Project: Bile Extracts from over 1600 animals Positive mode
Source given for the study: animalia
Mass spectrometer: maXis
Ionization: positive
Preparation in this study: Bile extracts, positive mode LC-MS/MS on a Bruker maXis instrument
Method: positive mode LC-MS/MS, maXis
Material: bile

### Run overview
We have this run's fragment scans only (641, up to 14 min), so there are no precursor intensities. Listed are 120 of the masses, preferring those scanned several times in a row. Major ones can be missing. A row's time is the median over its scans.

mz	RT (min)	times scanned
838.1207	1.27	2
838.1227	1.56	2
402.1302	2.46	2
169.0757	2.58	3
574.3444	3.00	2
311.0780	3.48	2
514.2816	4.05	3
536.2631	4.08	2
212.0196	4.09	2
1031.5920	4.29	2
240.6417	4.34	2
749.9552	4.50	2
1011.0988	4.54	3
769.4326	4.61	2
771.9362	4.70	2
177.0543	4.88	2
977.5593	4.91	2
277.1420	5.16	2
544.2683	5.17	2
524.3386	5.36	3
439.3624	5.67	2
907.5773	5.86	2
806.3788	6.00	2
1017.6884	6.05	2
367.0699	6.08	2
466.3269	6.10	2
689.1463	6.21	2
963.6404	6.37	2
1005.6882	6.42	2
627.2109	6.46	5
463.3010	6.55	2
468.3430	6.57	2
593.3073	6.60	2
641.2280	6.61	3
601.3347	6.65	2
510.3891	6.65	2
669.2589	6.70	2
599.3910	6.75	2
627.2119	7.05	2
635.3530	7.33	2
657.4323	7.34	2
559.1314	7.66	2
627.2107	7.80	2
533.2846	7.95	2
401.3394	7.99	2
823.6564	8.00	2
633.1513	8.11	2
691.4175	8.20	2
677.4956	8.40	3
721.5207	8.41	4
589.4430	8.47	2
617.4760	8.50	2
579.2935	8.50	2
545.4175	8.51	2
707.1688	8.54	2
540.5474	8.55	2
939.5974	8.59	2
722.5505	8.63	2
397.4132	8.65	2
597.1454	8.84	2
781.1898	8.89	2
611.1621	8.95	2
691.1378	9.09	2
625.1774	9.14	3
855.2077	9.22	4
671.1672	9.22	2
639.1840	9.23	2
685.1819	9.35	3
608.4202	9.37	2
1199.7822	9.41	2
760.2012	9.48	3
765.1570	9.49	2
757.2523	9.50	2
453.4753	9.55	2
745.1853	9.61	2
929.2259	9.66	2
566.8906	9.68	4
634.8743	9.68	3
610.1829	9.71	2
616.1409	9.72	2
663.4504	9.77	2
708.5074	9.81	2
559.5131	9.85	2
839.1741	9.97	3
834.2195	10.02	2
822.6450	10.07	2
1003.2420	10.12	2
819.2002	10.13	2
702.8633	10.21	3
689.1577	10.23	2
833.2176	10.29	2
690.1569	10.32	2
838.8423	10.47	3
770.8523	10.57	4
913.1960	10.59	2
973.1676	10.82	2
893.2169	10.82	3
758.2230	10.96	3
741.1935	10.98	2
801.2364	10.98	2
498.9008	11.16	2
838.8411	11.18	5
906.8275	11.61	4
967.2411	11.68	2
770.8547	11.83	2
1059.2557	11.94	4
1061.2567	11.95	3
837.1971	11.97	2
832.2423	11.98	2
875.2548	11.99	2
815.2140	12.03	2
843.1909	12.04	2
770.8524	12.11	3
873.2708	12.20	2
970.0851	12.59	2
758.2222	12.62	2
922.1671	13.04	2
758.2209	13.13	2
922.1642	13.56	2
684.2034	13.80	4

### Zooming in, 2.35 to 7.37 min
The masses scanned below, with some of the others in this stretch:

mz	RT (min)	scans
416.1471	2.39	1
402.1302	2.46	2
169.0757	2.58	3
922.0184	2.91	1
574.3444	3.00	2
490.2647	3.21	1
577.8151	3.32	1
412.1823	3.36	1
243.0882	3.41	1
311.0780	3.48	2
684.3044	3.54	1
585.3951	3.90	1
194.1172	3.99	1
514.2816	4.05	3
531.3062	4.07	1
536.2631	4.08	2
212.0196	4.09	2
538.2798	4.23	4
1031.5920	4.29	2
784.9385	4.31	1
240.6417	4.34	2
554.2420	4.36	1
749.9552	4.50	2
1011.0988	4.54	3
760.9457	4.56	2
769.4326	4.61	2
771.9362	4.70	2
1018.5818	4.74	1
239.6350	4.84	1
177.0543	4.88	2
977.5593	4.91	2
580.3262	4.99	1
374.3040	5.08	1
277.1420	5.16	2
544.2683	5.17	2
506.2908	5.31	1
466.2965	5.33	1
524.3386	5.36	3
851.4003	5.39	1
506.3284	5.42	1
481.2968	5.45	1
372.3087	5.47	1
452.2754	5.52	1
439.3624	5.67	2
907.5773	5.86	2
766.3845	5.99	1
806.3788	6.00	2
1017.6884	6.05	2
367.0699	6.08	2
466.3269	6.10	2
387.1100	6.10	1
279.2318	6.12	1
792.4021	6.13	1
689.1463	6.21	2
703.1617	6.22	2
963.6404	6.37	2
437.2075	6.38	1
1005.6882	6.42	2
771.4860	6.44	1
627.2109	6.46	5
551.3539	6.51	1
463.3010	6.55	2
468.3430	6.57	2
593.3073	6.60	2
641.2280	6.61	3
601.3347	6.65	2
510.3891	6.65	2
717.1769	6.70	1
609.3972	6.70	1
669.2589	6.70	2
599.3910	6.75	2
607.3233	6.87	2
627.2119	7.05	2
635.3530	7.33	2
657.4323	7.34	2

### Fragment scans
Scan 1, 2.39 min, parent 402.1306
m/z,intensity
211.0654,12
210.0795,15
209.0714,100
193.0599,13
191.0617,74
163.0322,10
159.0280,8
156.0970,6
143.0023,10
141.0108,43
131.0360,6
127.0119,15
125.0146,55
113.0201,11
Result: Tentative composition C18H25ClNO7+. Confidence 0.61.
Annotated peaks: 125.0146 C7H6Cl+ | 141.0108 C7H6ClO+ | 159.0280 C6H7O5+ | 191.0617 C12H12Cl+ | 209.0714 C12H14ClO+ | 210.0795 C12H15ClO+•

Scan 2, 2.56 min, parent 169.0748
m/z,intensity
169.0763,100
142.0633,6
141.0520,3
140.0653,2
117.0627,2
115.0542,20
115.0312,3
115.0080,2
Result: Tentatively Norharman, c1ccc2c(c1)[nH]c1cnccc12 (C11H8N2, [M+H]+). This scan alone may not settle the call. Confidence 0.51.
Chance of each structure for C11H8N2 [M+H]+: Norharman, c1ccc2c(c1)[nH]c1cnccc12, p=0.51 | 5-Carboline, c1ccc2c(c1)[nH]c1ccncc12, p=0.04 | not listed, p=0.45
Annotated peaks: 115.0542 C9H7+ | 169.0763 C11H9N2+ precursor

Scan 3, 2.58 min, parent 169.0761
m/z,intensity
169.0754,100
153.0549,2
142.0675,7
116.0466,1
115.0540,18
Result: Tentatively Norharman, c1ccc2c(c1)[nH]c1cnccc12 (C11H8N2, [M+H]+). Confidence 0.53.
Chance of each structure for C11H8N2 [M+H]+: Norharman, c1ccc2c(c1)[nH]c1cnccc12, p=0.53 | 5-Carboline, c1ccc2c(c1)[nH]c1ccncc12, p=0.04 | not listed, p=0.43
Annotated peaks: 115.0540 C9H7+ | 169.0754 C11H9N2+ precursor

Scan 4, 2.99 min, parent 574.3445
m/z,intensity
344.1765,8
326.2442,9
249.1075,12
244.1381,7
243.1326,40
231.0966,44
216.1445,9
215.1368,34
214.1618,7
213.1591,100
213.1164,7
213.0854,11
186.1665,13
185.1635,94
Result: Ion C26H48N5O9+, likely [M+H]+ of C26H47N5O9; structure open. Confidence 0.96.
Annotated peaks: 185.1635 C10H21N2O+ | 213.1591 C11H21N2O2+ | 216.1445 C8H18N5O2+ | 231.0966 C9H15N2O5+ | 243.1326 C11H19N2O4+ | 249.1075 C9H17N2O6+ | 326.2442 C17H32N3O3+ | 344.1765 C10H26N5O8+

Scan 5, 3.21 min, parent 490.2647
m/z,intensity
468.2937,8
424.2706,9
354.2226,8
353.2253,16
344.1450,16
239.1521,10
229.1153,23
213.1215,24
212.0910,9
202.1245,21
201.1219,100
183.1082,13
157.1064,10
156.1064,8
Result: Tentative composition C24H36N5O6+. Confidence 0.54.
Annotated peaks: 183.1082 C4H15N4O4+ | 201.1219 C9H17N2O3+ | 212.0910 C10H14NO4+ | 229.1153 C8H15N5O3+• | 239.1521 C13H21NO3+• | 344.1450 C17H20N4O4+•

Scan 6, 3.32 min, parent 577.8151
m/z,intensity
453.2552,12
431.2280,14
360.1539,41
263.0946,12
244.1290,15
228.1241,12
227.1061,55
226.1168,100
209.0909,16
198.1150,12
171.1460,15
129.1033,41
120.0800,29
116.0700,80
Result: By mass alone: 120.0800 C8H10N+, 116.0700 C5H10NO2+.

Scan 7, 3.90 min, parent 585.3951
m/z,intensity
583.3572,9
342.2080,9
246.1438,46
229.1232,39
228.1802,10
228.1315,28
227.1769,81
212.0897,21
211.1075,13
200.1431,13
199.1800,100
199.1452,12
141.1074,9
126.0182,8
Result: Tentative composition C28H53N6O7+. Confidence 0.77.
Chance of each structure for C28H52N6O7 [M+H]+: CCC(C)C(NC(=O)C(NC(=O)C(NC(=O)C(NC(=O)C(N)CC(=O)O)C(C)CC)C(C)CC)C(C)CC)C(N)=O, p=0.08 | CCC(C)C(N)C(=O)NC(C(=O)NC(C(=O)NC(CC(N)=O)C(=O)NC(C(=O)O)C(C)CC)C(C)CC)C(C)CC (in silico), p=0.06 | CCC(C)C(NC(=O)C(C)NC(=O)CN)C(=O)NC(C(=O)NC(C(=O)NC(CC(C)C)C(=O)O)C(C)C)C(C)CC, p=0.04 | CCC(C)C(N)C(=O)NC(C(=O)NC(C(=O)NC(CC(C)C)C(=O)NC(CC(N)=O)C(=O)O)C(C)CC)C(C)CC (in silico), p=0.03 | not listed, p=0.79
Annotated peaks: 126.0182 C5H4NO3+ | 199.1800 C11H23N2O+ | 200.1431 C14H18N+ | 211.1075 C10H15N2O3+ | 228.1315 C8H16N6O2+• | 229.1232 C15H17O2+ | 246.1438 C10H20N3O4+

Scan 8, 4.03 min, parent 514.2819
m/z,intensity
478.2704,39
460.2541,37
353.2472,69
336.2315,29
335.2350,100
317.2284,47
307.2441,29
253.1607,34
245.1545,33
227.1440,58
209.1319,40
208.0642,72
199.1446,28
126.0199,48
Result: Ion C26H44NO7S+, likely [M+H]+ of C26H43NO7S; structure open. Confidence 0.89. Class: Steroids and steroid derivatives.
Chance of each structure for C26H43NO7S [M+H]+: 7-oxo-taurodeoxycholate, CC(CCC(=O)NCCS(=O)(=O)O)C1CCC2C3C(=O)CC4CC(O)CCC4(C)C3CC(O)C12C, p=0.49 | CC(CCC(=O)NCCS(=O)(=O)O)C1CCC23C4C(CC(O)C12C)C1(C)CCC(O)CC1CC43O, p=0.03 | not listed, p=0.48
Annotated peaks: 208.0642 C7H14NO4S+ | 209.1319 C16H17+ | 245.1545 C16H21O2+ | 253.1607 C15H25OS+ | 307.2441 C20H35S+ | 317.2284 C21H33S+ | 335.2350 C24H31O+ | 336.2315 C23H30NO+ | 353.2472 C24H33O2+

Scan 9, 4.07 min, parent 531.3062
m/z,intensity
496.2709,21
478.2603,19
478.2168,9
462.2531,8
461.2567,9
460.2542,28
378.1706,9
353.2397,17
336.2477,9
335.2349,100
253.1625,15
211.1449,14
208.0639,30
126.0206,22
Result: Comes out with scan 8, and together they fit one molecule, C26H43NO7S, as [M+H]+ there and [M+NH4]+ here. The ion is then C26H47N2O7S+.
Chance of each structure for C26H43NO7S [M+NH4]+: 7-oxo-taurodeoxycholate, CC(CCC(=O)NCCS(=O)(=O)O)C1CCC2C3C(=O)CC4CC(O)CCC4(C)C3CC(O)C12C, p=0.30 | not listed, p=0.70
Annotated peaks: 208.0639 C7H14NO4S+ | 211.1449 C11H19N2O2+ | 478.2603 C26H40NO5S+ | 496.2709 C26H42NO6S+

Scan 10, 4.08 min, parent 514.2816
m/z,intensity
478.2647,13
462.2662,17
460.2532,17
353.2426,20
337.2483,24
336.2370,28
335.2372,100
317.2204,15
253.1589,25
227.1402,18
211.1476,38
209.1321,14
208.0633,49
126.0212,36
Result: Ion C26H44NO7S+, likely [M+H]+ of C26H43NO7S; structure open. Confidence 0.94. Class: Steroids and steroid derivatives.
Chance of each structure for C26H43NO7S [M+H]+: 7-oxo-taurodeoxycholate, CC(CCC(=O)NCCS(=O)(=O)O)C1CCC2C3C(=O)CC4CC(O)CCC4(C)C3CC(O)C12C, p=0.49 | CC(CCC(=O)NCCS(=O)(=O)O)C1CCC23C4C(CC(O)C12C)C1(C)CCC(O)CC1CC43O, p=0.03 | not listed, p=0.48
Annotated peaks: 126.0212 C2H8NO3S+ | 208.0633 C7H14NO4S+ | 209.1321 C16H17+ | 211.1476 C16H19+ | 253.1589 C18H21O+ | 335.2372 C24H31O+ | 336.2370 C16H34NO6+ | 460.2532 C26H38NO4S+

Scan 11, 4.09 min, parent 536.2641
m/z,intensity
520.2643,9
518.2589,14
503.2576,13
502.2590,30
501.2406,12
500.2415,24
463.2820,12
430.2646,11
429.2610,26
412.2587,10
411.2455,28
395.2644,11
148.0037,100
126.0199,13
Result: Comes out with scan 8, and together they fit one molecule, C26H43NO7S, as [M+H]+ there and [M+Na]+ here. That would make the ion C26H43NNaO7S+.
Annotated peaks: 148.0037 C2H7NNaO3S+ | 411.2455 C22H37NO4S+•

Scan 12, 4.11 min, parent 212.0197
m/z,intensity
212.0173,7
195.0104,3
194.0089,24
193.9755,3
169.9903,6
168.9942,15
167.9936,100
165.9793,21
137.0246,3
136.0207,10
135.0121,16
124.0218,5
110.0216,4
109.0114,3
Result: Ion C9H10NOS2+, likely [M+H]+ of C9H9NOS2; structure open. This scan alone may not settle the call. Confidence 0.91.
Chance of each structure for C9H9NOS2 [M+H]+: 2-(1,3-benzothiazol-2-ylsulfanyl)ethanol, OCCSc1nc2ccccc2s1, p=0.27 | 1-(1,3-benzothiazol-2-ylsulfanyl)ethanol, CC(O)Sc1nc2ccccc2s1, p=0.07 | not listed, p=0.66
Annotated peaks: 124.0218 C6H6NS+ | 136.0207 C7H6NS+ | 167.9936 C7H6NS2+ | 194.0089 C9H8NS2+ | 212.0173 C9H10NOS2+ precursor

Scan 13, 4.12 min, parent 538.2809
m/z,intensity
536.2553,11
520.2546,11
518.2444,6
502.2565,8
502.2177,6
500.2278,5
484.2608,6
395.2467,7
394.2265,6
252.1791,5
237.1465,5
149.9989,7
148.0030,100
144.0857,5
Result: Tentative composition C26H45NNaO7S+. Confidence 0.84.
Annotated peaks: 149.9989 C5H5NNaOS+ | 394.2265 C18H36NO6S+ | 395.2467 C19H39O6S+

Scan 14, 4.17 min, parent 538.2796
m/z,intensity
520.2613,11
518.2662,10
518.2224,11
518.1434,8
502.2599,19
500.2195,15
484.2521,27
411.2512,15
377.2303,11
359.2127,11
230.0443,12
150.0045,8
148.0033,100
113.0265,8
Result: Ion C26H45NNaO7S+, likely [M+Na]+ of C26H45NO7S; structure open. Confidence 0.98. Class: Steroids and steroid derivatives.
Chance of each structure for C26H45NO7S [M+Na]+: taurohyocholic acid, CC(CCC(=O)NCCS(=O)(=O)O)C1CCC2C3C(O)C(O)C4CC(O)CCC4(C)C3CCC12C, p=0.07 | CC(CCC(=O)NCCS(=O)(=O)O)C1CCC2C3C(O)CC4CC(O)CCC4(C)C3(O)CCC12C, p=0.03 | not listed, p=0.90

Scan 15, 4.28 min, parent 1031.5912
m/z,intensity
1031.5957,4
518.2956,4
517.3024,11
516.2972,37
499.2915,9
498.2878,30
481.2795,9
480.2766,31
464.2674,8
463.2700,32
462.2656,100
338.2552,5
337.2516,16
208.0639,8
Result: Elutes with scan 14, and together they fit one molecule, C26H45NO7S, as [M+Na]+ there and [2M+H]+ here. The ion is then C52H91N2O14S2+.
Annotated peaks: 208.0639 C7H14NO4S+ | 1031.5957 C52H91N2O14S2+ precursor

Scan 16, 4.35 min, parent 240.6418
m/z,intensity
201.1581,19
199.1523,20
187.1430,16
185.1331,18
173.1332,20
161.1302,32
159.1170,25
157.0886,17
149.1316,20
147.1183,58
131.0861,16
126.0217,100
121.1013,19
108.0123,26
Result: Not annotated.

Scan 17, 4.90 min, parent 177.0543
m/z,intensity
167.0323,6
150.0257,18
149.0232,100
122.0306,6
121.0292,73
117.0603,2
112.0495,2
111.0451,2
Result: Tentatively Monoethyl phthalate, CCOC(=O)c1ccccc1C(=O)O (C10H10O4, [M+H-H2O]+). Confidence 0.60.
Chance of each structure for C10H10O4 [M+H-H2O]+: Monoethyl phthalate, CCOC(=O)c1ccccc1C(=O)O, p=0.60 | not listed, p=0.40
Annotated peaks: 121.0292 C7H5O2+ | 149.0232 C8H5O3+

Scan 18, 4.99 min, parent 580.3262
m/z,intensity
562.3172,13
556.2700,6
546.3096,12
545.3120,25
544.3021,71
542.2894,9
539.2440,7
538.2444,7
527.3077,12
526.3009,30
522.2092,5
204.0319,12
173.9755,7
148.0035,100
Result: Ion C29H51NNaO7S+, likely [M+Na]+ of C29H51NO7S; structure open. Confidence 0.93. Class: Steroids and steroid derivatives.
Annotated peaks: 204.0319 C7H10NO4S+ | 562.3172 C29H49NNaO6S+

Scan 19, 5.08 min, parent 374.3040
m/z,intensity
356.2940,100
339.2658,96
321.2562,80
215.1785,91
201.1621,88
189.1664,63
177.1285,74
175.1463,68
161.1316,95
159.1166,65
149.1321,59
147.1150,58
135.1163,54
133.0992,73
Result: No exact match. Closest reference: glycodeoxycholic acid, CC(CCC(=O)NCC(=O)O)C1CCC2C3CCC4CC(O)CCC4(C)C3CC(O)C12C ([M+H-H2O]+ 432.3108), shifted by -58.0055 (-C2H2O2). Ion formula C24H40NO2+. Treat the relationship as a lead only.
Annotated peaks: 135.1163 C10H15+ | 149.1321 C11H17+ | 159.1166 C12H15+ | 161.1316 C12H17+ | 201.1621 C15H21+ | 215.1785 C16H23+ | 321.2562 C24H33+ | 339.2658 C24H35O+ | 356.2940 C24H38NO+

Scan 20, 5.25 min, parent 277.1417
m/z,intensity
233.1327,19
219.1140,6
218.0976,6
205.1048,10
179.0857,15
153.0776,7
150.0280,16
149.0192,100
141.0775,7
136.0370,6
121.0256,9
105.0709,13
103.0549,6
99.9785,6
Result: Tentative composition C16H21O4+. This scan alone may not settle the call. Some main peaks are unassigned, so the spectrum may be mixed.

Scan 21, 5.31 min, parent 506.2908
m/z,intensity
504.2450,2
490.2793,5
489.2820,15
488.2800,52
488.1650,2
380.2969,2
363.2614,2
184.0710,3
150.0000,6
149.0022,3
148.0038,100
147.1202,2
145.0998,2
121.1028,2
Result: Ion C26H45NNaO5S+, likely [M+Na]+ of C26H45NO5S; structure open. Confidence 0.99. Class: Steroids and steroid derivatives.
Chance of each structure for C26H45NO5S [M+Na]+: CC(CCC(=O)NCCS(=O)(=O)O)C1CCC2C3C(O)CC4CCCCC4(C)C3CCC12C, p=0.08 | CC(CCC(=O)NCCS(=O)(=O)O)C1CCC2C3CCC4CC(O)CCC4(C)C3CC(C)C12, p=0.04 | not listed, p=0.88
Annotated peaks: 148.0038 C2H7NNaO3S+ | 150.0000 C7H4NOS+ | 488.2800 C26H43NNaO4S+

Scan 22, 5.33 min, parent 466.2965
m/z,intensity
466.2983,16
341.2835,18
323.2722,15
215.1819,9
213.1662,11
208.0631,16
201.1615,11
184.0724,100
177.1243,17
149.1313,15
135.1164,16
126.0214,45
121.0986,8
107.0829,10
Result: The ion is best explained as C26H44NO4S+.
Annotated peaks: 126.0214 C2H8NO3S+ | 135.1164 C10H15+ | 149.1313 C11H17+ | 208.0631 C7H14NO4S+ | 213.1662 C13H25S+ | 215.1819 C13H27S+ | 323.2722 C24H35+ | 341.2835 C24H37O+ | 466.2983 C26H44NO4S+ precursor

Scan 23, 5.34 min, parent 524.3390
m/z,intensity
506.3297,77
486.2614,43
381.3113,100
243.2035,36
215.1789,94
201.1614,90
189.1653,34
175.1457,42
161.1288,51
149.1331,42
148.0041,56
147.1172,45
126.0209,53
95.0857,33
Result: Composition C29H50NO5S+; not identified further.

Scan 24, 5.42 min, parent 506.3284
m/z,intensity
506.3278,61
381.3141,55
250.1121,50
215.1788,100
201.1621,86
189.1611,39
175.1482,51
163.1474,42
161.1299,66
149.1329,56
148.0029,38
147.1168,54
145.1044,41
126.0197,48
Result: Ion C29H48NO4S+, likely [M+H-2H2O]+ of C29H51NO6S; structure open. Confidence 0.92.
Chance of each structure for C29H51NO6S [M+H-2H2O]+: 3alpha,7alpha-dihydroxy-5beta-cholestan-26-oyl taurine, CC(CCCC(C)C1CCC2C3C(O)CC4CC(O)CCC4(C)C3CCC12C)C(=O)NCCS(=O)(=O)O, p=0.48 | not listed, p=0.52
Annotated peaks: 145.1044 C8H17S+ | 147.1168 C11H15+ | 149.1329 C11H17+ | 163.1474 C12H19+ | 175.1482 C13H19+ | 201.1621 C15H21+ | 215.1788 C16H23+ | 381.3141 C27H41O+ | 506.3278 C29H48NO4S+ precursor

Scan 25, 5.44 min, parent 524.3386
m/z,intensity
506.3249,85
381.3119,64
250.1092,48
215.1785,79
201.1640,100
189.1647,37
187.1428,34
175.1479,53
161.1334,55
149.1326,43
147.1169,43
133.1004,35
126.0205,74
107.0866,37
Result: Appears at about the same time as scan 24, and together they fit one molecule, C29H51NO6S, as [M+H-2H2O]+ there and [M+H-H2O]+ here. Tentatively 3alpha,7alpha-dihydroxy-5beta-cholestan-26-oyl taurine, CC(CCCC(C)C1CCC2C3C(O)CC4CC(O)CCC4(C)C3CCC12C)C(=O)NCCS(=O)(=O)O or a related isomer (C29H51NO6S, [M+H-H2O]+). Confidence 0.51. Class: Steroids and steroid derivatives.
Chance of each structure for C29H51NO6S [M+H-H2O]+: 3alpha,7alpha-dihydroxy-5beta-cholestan-26-oyl taurine, CC(CCCC(C)C1CCC2C3C(O)CC4CC(O)CCC4(C)C3CCC12C)C(=O)NCCS(=O)(=O)O, p=0.41 | not listed, p=0.59
Annotated peaks: 133.1004 C10H13+ | 147.1169 C11H15+ | 149.1326 C11H17+ | 175.1479 C13H19+ | 201.1640 C15H21+ | 215.1785 C16H23+ | 250.1092 C10H20NO4S+ | 381.3119 C27H41O+

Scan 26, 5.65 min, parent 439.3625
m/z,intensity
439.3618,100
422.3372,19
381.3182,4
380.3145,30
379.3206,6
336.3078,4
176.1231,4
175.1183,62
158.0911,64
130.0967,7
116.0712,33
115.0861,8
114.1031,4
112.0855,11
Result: Likely the lipid FA 18:1 amide of arginine (C24H46N4O3, [M+H]+). Confidence 0.86.
Annotated peaks: 114.1031 C5H12N3+ | 115.0861 C5H11N2O+ | 116.0712 C5H10NO2+ | 130.0967 C5H12N3O+ | 158.0911 C6H12N3O2+ | 175.1183 C6H15N4O2+ | 380.3145 C23H42NO3+ | 422.3372 C24H44N3O3+ | 439.3618 C24H47N4O3+ precursor

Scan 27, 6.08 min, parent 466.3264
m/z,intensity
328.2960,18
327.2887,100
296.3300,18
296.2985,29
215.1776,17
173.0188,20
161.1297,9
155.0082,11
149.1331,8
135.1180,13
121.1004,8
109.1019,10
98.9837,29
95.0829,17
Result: Ion C23H49NO6P+, likely [M+H]+ of C23H48NO6P; structure open. This scan alone may not settle the call. Confidence 0.82.
Annotated peaks: 98.9837 H4O4P+ | 109.1019 C8H13+ | 121.1004 C9H13+ | 149.1331 C11H17+ | 215.1776 C16H23+ | 296.3300 C20H42N+ | 327.2887 C20H39O3+

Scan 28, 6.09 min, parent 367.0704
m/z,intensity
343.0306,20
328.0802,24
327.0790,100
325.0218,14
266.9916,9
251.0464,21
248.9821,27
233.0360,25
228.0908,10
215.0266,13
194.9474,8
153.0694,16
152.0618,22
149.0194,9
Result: Likely metal adduct ion. Confidence 0.56.

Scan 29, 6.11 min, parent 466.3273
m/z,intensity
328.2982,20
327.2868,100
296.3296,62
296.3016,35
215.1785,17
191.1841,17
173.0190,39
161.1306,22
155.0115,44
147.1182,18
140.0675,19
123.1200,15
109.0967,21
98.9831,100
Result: Composition C23H49NO6P+; not identified further. This scan alone may not settle the call. Confidence 0.94.
Annotated peaks: 98.9831 H4O4P+ | 215.1785 C16H23+ | 296.3296 C20H42N+ | 327.2868 C20H39O3+

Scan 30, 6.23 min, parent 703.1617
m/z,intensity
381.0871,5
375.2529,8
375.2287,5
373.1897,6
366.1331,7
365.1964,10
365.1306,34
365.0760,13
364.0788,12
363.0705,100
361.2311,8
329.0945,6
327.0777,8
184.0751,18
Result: Tentative composition C34H32NaO15+. Confidence 0.57.
Annotated peaks: 363.0705 C17H15O9+ | 364.0788 C17H16O9+•

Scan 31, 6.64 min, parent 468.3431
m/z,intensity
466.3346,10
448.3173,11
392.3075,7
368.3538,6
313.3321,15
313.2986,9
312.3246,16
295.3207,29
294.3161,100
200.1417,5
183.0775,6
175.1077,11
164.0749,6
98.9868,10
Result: Likely the lipid LPE O-18:0 (C23H50NO6P, [M+H]+). Confidence 0.85.
Annotated peaks: 183.0775 C6H16O4P+ | 200.1417 C14H18N+ | 294.3161 C20H40N+ | 312.3246 C20H42NO+ | 368.3538 C23H46NO2+

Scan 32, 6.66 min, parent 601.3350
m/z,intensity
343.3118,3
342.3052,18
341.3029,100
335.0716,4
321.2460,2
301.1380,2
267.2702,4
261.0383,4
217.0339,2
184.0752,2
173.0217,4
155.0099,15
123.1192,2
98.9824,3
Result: Likely the lipid LPI 18:0 (C27H53O12P, [M+H]+). Confidence 0.78.
Annotated peaks: 155.0099 C3H8O5P+ | 261.0383 C13H9O6+ | 341.3029 C21H41O3+

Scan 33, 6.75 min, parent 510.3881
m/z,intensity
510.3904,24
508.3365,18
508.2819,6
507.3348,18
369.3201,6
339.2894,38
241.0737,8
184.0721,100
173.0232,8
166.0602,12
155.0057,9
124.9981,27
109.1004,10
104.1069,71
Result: A weak lead: LPC O-18:0, C26H56NO6P, [M+H]+. Confidence 0.70.
Annotated peaks: 104.1069 C5H14NO+ | 109.1004 C8H13+ | 184.0721 C5H15NO4P+ | 510.3904 C26H57NO6P+ precursor

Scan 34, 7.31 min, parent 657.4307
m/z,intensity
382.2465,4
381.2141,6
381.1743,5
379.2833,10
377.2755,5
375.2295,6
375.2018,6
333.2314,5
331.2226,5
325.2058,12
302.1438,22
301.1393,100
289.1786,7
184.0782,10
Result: Tentative composition C35H57N6O6+. Confidence 0.66.
Annotated peaks: 289.1786 C18H25O3+ | 325.2058 C12H29N4O6+ | 333.2314 C23H29N2+ | 375.2018 C19H27N4O4+ | 377.2755 C17H37N4O5+ | 381.1743 C17H25N4O6+

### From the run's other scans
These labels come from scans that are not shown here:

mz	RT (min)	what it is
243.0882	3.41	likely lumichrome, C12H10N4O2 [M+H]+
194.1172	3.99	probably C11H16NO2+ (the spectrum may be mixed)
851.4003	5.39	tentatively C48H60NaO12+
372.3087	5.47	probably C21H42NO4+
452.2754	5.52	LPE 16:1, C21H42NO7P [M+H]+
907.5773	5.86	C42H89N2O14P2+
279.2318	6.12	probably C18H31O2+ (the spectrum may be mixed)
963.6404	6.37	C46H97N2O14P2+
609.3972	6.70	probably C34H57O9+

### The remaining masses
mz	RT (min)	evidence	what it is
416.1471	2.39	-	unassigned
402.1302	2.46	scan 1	tentatively C18H25ClNO7+
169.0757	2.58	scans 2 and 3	tentatively Norharman, C11H8N2 [M+H]+
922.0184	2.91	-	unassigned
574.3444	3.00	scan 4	probably C26H47N5O9 [M+H]+
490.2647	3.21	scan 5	tentatively C24H36N5O6+
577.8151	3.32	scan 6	unassigned
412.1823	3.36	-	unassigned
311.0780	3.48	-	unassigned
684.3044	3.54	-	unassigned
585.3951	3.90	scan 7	tentatively C28H53N6O7+
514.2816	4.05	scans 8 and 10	probably C26H43NO7S [M+H]+
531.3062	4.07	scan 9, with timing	probably [M+NH4]+ of the molecule that gives 514.2816 (C26H43NO7S)
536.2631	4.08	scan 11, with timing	probably [M+Na]+ of the molecule that gives 514.2816 (C26H43NO7S)
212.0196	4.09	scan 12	probably C9H9NOS2 [M+H]+
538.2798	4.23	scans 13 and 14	probably C26H45NO7S [M+Na]+
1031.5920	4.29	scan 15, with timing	probably [2M+H]+ of the molecule that gives 538.2798 (C26H45NO7S)
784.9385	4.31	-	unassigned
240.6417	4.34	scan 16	unassigned
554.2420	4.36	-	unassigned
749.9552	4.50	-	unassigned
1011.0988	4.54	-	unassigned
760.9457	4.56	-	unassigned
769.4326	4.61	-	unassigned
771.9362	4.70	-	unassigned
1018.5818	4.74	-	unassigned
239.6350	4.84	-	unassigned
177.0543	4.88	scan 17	tentatively Monoethyl phthalate, C10H10O4 [M+H-H2O]+, usually a lab contaminant
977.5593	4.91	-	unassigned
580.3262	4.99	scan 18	probably C29H51NO7S [M+Na]+
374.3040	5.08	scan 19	C24H40NO2+
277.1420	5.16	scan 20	tentatively C16H21O4+ (the spectrum may be mixed)
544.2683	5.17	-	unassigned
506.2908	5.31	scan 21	probably C26H45NO5S [M+Na]+
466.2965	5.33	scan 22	C26H44NO4S+
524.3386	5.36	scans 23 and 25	tentatively 3alpha,7alpha-dihydroxy-5beta-cholestan-26-oyl taurine or an isomer, C29H51NO6S [M+H-H2O]+
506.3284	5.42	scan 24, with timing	probably [M+H-2H2O]+ of the molecule that gives 524.3386 (C29H51NO6S)
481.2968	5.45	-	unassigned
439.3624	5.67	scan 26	likely FA 18:1 amide of arginine, C24H46N4O3 [M+H]+
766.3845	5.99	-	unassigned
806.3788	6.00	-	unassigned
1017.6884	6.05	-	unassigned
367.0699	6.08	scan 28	probably a metal adduct ion
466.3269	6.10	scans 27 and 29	probably C23H48NO6P [M+H]+
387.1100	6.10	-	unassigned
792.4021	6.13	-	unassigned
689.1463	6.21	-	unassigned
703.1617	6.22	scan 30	tentatively C34H32NaO15+
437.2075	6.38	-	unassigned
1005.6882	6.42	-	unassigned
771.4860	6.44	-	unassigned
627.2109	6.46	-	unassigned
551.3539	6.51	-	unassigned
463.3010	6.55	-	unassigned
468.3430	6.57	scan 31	likely LPE O-18:0, C23H50NO6P [M+H]+
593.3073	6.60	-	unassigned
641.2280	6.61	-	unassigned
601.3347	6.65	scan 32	likely LPI 18:0, C27H53O12P [M+H]+
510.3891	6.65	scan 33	tentatively LPC O-18:0, C26H56NO6P [M+H]+
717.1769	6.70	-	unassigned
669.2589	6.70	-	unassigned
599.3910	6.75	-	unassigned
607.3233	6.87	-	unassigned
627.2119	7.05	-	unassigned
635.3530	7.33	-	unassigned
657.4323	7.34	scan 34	tentatively C35H57N6O6+

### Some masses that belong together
- At 4.05 min, 3 masses probably come from one molecule, C26H43NO7S: 514.2816 [M+H]+, 536.2631 [M+Na]+ and 531.3062 [M+NH4]+.
- At 4.23 min, 2 masses probably come from one molecule, C26H45NO7S: 538.2798 [M+Na]+ and 1031.5920 [2M+H]+.
- At 5.36 min, 2 masses probably come from one molecule, tentatively 3alpha,7alpha-dihydroxy-5beta-cholestan-26-oyl taurine or an isomer (C29H51NO6S): 524.3386 [M+H-H2O]+ and 506.3284 [M+H-2H2O]+.